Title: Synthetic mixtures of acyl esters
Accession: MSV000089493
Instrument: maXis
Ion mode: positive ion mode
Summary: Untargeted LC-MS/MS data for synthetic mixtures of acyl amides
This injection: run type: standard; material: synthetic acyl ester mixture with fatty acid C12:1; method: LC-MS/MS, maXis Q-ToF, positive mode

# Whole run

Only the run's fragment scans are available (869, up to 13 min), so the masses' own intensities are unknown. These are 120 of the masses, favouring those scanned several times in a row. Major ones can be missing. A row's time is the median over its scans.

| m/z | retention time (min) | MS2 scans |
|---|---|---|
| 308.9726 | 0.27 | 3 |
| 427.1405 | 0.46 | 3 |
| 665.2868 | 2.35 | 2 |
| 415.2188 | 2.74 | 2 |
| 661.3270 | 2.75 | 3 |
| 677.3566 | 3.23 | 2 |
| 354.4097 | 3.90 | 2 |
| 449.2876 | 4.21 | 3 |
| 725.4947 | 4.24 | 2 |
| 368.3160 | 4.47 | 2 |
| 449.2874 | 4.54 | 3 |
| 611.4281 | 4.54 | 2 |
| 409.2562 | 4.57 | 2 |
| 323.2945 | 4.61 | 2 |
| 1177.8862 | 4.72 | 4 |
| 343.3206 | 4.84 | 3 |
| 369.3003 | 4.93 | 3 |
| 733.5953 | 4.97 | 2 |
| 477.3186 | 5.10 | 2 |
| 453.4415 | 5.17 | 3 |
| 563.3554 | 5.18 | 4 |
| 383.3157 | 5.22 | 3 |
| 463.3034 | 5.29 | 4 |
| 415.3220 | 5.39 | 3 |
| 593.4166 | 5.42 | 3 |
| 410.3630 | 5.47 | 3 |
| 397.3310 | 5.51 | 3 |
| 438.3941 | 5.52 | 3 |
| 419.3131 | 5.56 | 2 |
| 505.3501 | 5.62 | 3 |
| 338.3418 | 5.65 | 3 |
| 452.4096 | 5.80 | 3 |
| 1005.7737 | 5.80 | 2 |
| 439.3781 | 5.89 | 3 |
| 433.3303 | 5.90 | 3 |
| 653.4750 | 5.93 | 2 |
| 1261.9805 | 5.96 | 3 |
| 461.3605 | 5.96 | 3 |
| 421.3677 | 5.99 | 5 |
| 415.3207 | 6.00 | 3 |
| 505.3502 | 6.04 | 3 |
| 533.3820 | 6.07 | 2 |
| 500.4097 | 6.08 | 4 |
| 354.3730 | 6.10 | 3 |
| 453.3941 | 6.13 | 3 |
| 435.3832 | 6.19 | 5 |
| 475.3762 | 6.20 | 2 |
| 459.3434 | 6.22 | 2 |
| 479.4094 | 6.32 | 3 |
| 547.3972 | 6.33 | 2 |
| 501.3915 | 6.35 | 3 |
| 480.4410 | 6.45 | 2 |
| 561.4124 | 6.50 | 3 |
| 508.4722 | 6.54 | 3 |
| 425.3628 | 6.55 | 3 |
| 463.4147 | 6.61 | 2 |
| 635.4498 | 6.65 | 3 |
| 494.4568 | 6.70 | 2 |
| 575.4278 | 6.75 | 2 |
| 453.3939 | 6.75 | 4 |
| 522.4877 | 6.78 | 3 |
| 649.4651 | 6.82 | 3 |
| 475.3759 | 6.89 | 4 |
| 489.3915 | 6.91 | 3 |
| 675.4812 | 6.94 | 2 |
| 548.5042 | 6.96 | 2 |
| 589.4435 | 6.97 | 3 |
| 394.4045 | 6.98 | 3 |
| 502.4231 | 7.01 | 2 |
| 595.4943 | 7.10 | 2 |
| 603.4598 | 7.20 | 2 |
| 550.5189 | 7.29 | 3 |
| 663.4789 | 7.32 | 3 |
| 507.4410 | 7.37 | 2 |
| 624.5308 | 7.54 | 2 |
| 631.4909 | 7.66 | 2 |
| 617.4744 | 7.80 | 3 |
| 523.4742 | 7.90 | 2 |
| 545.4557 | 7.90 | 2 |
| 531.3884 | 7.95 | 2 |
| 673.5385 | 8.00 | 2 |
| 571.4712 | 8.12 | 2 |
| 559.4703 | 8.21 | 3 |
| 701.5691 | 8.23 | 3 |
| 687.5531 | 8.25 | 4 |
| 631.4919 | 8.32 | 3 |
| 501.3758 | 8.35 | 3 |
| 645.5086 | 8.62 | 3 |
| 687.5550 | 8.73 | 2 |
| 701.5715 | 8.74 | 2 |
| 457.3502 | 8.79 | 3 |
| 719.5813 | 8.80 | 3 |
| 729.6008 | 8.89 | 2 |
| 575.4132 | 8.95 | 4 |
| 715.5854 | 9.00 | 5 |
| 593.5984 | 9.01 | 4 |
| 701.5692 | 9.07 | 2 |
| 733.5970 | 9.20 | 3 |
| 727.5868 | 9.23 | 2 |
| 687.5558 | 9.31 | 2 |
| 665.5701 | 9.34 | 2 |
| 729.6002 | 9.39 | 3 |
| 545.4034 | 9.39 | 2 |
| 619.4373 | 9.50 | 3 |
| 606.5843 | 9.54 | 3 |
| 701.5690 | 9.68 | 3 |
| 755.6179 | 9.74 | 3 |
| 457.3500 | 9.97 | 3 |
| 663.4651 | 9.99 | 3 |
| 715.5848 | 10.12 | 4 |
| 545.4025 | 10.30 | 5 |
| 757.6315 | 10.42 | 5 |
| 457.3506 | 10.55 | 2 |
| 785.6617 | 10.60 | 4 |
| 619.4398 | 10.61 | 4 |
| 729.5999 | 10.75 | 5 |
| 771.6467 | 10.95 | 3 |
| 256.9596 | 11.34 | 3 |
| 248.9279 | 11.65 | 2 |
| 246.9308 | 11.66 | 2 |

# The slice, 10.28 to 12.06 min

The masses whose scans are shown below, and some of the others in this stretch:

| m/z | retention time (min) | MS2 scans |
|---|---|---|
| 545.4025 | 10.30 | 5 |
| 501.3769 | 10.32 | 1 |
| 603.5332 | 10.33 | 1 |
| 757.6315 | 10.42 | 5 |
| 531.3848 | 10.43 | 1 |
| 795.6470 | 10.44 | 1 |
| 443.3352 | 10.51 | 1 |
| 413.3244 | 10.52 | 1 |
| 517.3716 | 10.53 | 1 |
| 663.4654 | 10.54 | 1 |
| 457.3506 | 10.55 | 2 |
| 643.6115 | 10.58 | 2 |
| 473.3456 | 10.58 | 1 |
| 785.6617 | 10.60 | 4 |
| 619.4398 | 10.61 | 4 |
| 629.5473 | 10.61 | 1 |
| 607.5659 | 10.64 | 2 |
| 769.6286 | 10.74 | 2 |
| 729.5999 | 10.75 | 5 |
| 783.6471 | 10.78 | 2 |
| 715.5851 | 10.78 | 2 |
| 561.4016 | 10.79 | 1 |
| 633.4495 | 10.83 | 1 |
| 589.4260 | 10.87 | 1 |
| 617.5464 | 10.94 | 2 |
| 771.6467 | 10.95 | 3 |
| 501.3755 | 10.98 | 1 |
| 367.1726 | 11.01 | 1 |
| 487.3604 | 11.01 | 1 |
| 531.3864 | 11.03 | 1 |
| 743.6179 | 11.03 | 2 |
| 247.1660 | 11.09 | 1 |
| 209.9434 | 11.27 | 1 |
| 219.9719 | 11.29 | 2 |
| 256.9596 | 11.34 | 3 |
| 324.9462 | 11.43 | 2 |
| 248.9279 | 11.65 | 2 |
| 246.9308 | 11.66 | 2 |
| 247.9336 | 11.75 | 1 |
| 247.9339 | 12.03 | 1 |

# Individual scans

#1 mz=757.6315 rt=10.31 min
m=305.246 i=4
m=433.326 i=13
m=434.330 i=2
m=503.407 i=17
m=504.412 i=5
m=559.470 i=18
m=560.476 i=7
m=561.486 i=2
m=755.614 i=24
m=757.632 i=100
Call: Ion formula probably C46H86NaO6+. Estimated probability 0.64.
Assigned peaks:
- 305.246: C20H33O2+
- 433.326: C25H46NaO4+
- 561.486: C36H65O4+ (C10H21NaO2 lost)
- 757.632: C46H86NaO6+ (precursor)

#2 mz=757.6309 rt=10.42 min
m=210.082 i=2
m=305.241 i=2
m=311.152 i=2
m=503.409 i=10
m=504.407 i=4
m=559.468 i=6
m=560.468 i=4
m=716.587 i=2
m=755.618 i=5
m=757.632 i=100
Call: Ion formula probably C46H86NaO6+. A better scan would help confirm this.

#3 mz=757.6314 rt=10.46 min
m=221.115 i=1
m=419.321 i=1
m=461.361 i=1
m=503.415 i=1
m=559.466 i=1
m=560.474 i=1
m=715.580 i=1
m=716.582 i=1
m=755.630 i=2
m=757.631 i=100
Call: Ion formula probably C46H86NaO6+. A better scan would help confirm this.

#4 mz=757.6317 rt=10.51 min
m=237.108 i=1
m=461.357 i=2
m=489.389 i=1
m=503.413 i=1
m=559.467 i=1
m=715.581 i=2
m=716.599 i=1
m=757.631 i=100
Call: Ion formula probably C46H86NaO6+.
Assigned peaks:
- 237.108: C11H18NaO4+
- 461.357: C27H50NaO4+
- 489.389: C29H54NaO4+
- 559.467: C34H64NaO4+ (C12H22O2 lost)
- 715.581: C43H80NaO6+ (C3H6 lost)
- 757.631: C46H86NaO6+ (precursor)

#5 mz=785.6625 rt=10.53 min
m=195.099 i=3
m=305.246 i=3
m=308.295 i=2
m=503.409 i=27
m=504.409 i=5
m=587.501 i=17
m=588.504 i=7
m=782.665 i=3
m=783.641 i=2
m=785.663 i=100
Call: Ion formula probably C48H90NaO6+. Estimated probability 0.51.
Assigned peaks:
- 195.099: C9H16NaO3+
- 305.246: C20H33O2+
- 503.409: C32H55O4+
- 785.663: C48H90NaO6+ (precursor)

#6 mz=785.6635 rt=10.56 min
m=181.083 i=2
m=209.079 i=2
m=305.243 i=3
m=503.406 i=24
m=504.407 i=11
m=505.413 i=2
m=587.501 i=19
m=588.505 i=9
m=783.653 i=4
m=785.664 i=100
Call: Ion formula probably C48H90NaO6+. Estimated probability 0.51.
Assigned peaks:
- 181.083: C8H14NaO3+
- 305.243: C18H34NaO2+
- 785.664: C48H90NaO6+ (precursor)

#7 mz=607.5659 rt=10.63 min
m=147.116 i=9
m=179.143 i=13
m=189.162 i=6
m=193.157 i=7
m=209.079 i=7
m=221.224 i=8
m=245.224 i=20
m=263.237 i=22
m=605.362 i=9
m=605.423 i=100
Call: By mass alone: 147.116 C11H15+.

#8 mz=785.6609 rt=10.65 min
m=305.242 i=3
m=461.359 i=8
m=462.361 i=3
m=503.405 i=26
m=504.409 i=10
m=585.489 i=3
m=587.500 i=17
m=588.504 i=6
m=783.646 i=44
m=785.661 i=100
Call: Ion formula probably C48H90NaO6+. A better scan would help confirm this. Estimated probability 0.60.
Assigned peaks:
- 461.359: C27H50NaO4+
- 503.405: C30H56NaO4+
- 785.661: C48H90NaO6+ (precursor)

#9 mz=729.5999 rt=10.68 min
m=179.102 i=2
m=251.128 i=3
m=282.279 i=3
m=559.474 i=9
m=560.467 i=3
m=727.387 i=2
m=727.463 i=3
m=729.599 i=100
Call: Ion formula probably C46H81O6+. A better scan would help confirm this.

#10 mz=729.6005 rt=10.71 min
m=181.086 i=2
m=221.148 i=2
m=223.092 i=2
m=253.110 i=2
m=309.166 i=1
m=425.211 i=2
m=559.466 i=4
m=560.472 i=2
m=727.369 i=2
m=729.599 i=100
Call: Ion formula probably C46H81O6+. A better scan would help confirm this.

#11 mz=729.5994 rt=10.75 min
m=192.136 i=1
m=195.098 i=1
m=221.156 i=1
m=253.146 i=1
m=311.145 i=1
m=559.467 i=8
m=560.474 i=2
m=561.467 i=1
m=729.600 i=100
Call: Ion formula probably C46H81O6+. A better scan would help confirm this.

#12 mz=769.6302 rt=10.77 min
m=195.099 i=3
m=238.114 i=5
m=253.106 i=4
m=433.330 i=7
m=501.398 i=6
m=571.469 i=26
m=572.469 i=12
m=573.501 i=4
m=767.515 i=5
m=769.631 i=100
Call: Ion formula probably C49H85O6+. A better scan would help confirm this.

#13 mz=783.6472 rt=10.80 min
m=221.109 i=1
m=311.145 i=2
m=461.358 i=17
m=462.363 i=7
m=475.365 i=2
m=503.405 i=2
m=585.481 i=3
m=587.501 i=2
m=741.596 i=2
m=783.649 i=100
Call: Ion formula probably C50H87O6+. A better scan would help confirm this.

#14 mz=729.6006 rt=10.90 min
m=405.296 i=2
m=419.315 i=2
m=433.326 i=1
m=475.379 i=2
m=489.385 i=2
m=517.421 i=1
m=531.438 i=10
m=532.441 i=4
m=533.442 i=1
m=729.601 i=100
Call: Ion formula probably C46H81O6+.
Assigned peaks:
- 419.315: C26H43O4+
- 517.421: C33H57O4+
- 531.438: C34H59O4+ (C12H22O2 lost)
- 729.601: C46H81O6+ (precursor)

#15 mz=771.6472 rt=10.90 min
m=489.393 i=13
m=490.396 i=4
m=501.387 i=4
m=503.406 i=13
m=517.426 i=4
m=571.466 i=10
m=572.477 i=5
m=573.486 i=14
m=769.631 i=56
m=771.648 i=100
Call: Ion formula probably C47H88NaO6+.

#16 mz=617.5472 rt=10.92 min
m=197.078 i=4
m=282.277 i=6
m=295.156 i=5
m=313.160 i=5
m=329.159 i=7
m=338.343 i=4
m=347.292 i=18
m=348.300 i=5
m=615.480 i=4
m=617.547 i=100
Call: Ion formula probably C38H74NaO4+. A better scan would help confirm this.

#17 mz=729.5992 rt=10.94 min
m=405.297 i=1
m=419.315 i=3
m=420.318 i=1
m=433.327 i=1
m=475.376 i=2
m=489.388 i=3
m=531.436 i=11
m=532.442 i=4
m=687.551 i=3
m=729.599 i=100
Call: Ion C44H82NaO6+, likely [M+Na]+ of C44H82O6; structure open. Estimated probability 0.81. Likely class: Glycerolipids. A better scan would help confirm this.
Assigned peaks:
- 419.315: C26H43O4+
- 433.327: C25H46NaO4+
- 475.376: C30H51O4+
- 489.388: C29H54NaO4+
- 531.436: C32H60NaO4+ (C12H22O2 lost)
- 687.551: C41H76NaO6+ (C3H6 lost)
- 729.599: C44H82NaO6+ (precursor)

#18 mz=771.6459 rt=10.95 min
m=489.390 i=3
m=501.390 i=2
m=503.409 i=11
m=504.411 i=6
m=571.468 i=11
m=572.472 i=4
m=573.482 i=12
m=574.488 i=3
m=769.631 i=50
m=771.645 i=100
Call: Ion formula probably C47H88NaO6+.

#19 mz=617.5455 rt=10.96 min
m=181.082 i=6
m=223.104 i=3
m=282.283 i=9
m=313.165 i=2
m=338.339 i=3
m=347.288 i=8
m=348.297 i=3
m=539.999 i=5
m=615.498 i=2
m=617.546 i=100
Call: Ion formula probably C38H74NaO4+. A better scan would help confirm this.

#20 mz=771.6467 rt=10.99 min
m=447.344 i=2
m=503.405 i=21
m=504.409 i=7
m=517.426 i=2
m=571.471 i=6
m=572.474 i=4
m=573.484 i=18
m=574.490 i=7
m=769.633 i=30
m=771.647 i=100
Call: Ion formula probably C47H88NaO6+. Estimated probability 0.82.
Assigned peaks:
- 503.405: C30H56NaO4+
- 771.647: C47H88NaO6+ (precursor)

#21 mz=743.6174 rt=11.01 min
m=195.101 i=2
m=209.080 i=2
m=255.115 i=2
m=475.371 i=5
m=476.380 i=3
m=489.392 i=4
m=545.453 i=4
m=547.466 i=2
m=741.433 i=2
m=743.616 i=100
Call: Ion formula probably C47H83O6+. A better scan would help confirm this.

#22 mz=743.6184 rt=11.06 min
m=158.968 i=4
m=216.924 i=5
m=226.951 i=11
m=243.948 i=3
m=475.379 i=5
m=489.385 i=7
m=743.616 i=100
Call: Ion formula probably C47H83O6+. A better scan would help confirm this.

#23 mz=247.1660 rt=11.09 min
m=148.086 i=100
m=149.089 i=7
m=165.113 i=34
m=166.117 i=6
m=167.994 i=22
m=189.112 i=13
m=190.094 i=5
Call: By mass alone: 165.113 C8H13N4+, 148.086 C8H10N3+.

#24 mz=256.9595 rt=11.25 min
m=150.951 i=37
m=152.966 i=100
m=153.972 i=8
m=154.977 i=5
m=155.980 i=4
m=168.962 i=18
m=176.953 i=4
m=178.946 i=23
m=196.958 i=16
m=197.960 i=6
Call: Likely inorganic or metal-containing ion. Estimated probability 0.80.

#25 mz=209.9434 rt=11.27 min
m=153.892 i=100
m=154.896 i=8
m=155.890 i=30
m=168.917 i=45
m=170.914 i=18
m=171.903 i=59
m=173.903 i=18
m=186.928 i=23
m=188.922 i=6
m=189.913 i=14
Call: Likely inorganic or metal-containing ion. Estimated probability 0.80.

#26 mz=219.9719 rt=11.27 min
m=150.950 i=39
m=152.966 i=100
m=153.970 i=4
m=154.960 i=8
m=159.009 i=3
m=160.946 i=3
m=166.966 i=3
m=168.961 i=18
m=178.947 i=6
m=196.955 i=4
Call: Likely inorganic or metal-containing ion. Estimated probability 0.80.

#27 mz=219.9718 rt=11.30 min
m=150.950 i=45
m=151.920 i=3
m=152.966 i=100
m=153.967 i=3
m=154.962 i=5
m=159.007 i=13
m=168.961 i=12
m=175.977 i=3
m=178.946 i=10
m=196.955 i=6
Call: Likely inorganic or metal-containing ion. Estimated probability 0.80.

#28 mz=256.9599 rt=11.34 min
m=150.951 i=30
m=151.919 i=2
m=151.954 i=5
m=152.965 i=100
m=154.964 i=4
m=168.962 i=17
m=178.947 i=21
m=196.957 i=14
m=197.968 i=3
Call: Likely inorganic or metal-containing ion. Estimated probability 0.80.

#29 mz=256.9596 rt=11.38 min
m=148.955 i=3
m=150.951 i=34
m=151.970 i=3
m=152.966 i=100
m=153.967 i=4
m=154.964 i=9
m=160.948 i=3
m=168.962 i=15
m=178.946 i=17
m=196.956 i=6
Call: Likely inorganic or metal-containing ion. Estimated probability 0.80.

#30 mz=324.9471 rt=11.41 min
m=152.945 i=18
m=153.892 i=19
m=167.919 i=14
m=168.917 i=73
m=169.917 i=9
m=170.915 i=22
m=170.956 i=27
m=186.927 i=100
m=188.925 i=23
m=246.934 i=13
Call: Likely inorganic or metal-containing ion. Estimated probability 0.80.

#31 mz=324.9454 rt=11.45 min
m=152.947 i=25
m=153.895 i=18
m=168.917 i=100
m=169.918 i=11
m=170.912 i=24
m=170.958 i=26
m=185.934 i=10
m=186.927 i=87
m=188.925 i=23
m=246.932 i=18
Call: Likely inorganic or metal-containing ion. Estimated probability 0.80.

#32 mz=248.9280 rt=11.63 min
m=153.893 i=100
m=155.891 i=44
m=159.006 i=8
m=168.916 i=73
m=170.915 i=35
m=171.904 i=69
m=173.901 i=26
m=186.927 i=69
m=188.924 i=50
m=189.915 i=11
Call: Likely inorganic or metal-containing ion. Estimated probability 0.80.

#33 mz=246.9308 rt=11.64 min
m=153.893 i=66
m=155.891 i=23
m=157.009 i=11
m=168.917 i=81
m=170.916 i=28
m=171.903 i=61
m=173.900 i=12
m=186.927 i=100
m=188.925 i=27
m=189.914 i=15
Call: Likely inorganic or metal-containing ion. Estimated probability 0.80.

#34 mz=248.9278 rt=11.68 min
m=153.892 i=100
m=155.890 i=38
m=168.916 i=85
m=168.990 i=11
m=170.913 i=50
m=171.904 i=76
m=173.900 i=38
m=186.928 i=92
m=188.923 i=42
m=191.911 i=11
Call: Likely inorganic or metal-containing ion. Estimated probability 0.80.

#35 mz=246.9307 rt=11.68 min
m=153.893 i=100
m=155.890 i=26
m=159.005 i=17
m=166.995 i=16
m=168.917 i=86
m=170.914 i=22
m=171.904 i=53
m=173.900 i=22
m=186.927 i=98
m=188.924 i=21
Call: Likely inorganic or metal-containing ion. Estimated probability 0.80.

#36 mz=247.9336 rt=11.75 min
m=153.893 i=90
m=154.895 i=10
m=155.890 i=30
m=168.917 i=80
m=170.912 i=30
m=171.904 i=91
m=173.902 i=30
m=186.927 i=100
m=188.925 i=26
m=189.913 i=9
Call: Likely inorganic or metal-containing ion. Estimated probability 0.80.

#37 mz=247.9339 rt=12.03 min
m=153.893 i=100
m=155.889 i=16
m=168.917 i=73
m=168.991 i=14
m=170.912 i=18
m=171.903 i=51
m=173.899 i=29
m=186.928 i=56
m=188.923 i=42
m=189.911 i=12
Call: Likely inorganic or metal-containing ion. Estimated probability 0.80.

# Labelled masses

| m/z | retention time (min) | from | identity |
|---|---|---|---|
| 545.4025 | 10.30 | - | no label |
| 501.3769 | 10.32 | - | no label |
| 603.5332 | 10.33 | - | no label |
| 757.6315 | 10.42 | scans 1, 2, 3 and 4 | tentatively C46H86NaO6+ |
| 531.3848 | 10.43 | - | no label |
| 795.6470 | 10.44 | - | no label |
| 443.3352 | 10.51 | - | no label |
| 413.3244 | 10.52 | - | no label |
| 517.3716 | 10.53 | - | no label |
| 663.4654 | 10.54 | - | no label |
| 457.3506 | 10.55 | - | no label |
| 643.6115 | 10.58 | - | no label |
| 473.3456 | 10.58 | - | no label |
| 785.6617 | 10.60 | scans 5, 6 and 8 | tentatively C48H90NaO6+ |
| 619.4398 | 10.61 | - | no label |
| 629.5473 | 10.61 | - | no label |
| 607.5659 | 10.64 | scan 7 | no label |
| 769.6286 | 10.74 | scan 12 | tentatively C49H85O6+ |
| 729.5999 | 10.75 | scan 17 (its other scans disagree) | probably C44H82O6 [M+Na]+ |
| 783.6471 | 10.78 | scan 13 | tentatively C50H87O6+ |
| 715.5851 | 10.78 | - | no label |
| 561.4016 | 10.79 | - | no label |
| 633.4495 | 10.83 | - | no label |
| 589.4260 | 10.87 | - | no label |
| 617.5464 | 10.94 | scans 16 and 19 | tentatively C38H74NaO4+ |
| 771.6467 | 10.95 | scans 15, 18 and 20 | tentatively C47H88NaO6+ |
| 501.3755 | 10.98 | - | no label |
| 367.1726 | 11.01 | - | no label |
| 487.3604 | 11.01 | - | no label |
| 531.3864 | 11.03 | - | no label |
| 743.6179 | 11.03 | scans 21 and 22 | tentatively C47H83O6+ |
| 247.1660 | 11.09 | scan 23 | no label |
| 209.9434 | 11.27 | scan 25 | probably an inorganic or metal-containing ion |
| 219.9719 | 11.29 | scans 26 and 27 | probably an inorganic or metal-containing ion |
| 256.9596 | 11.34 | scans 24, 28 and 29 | probably an inorganic or metal-containing ion |
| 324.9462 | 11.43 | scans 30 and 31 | probably an inorganic or metal-containing ion |
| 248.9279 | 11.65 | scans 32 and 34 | probably an inorganic or metal-containing ion |
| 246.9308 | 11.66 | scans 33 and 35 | probably an inorganic or metal-containing ion |
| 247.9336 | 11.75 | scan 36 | probably an inorganic or metal-containing ion |
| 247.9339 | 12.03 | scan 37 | probably an inorganic or metal-containing ion |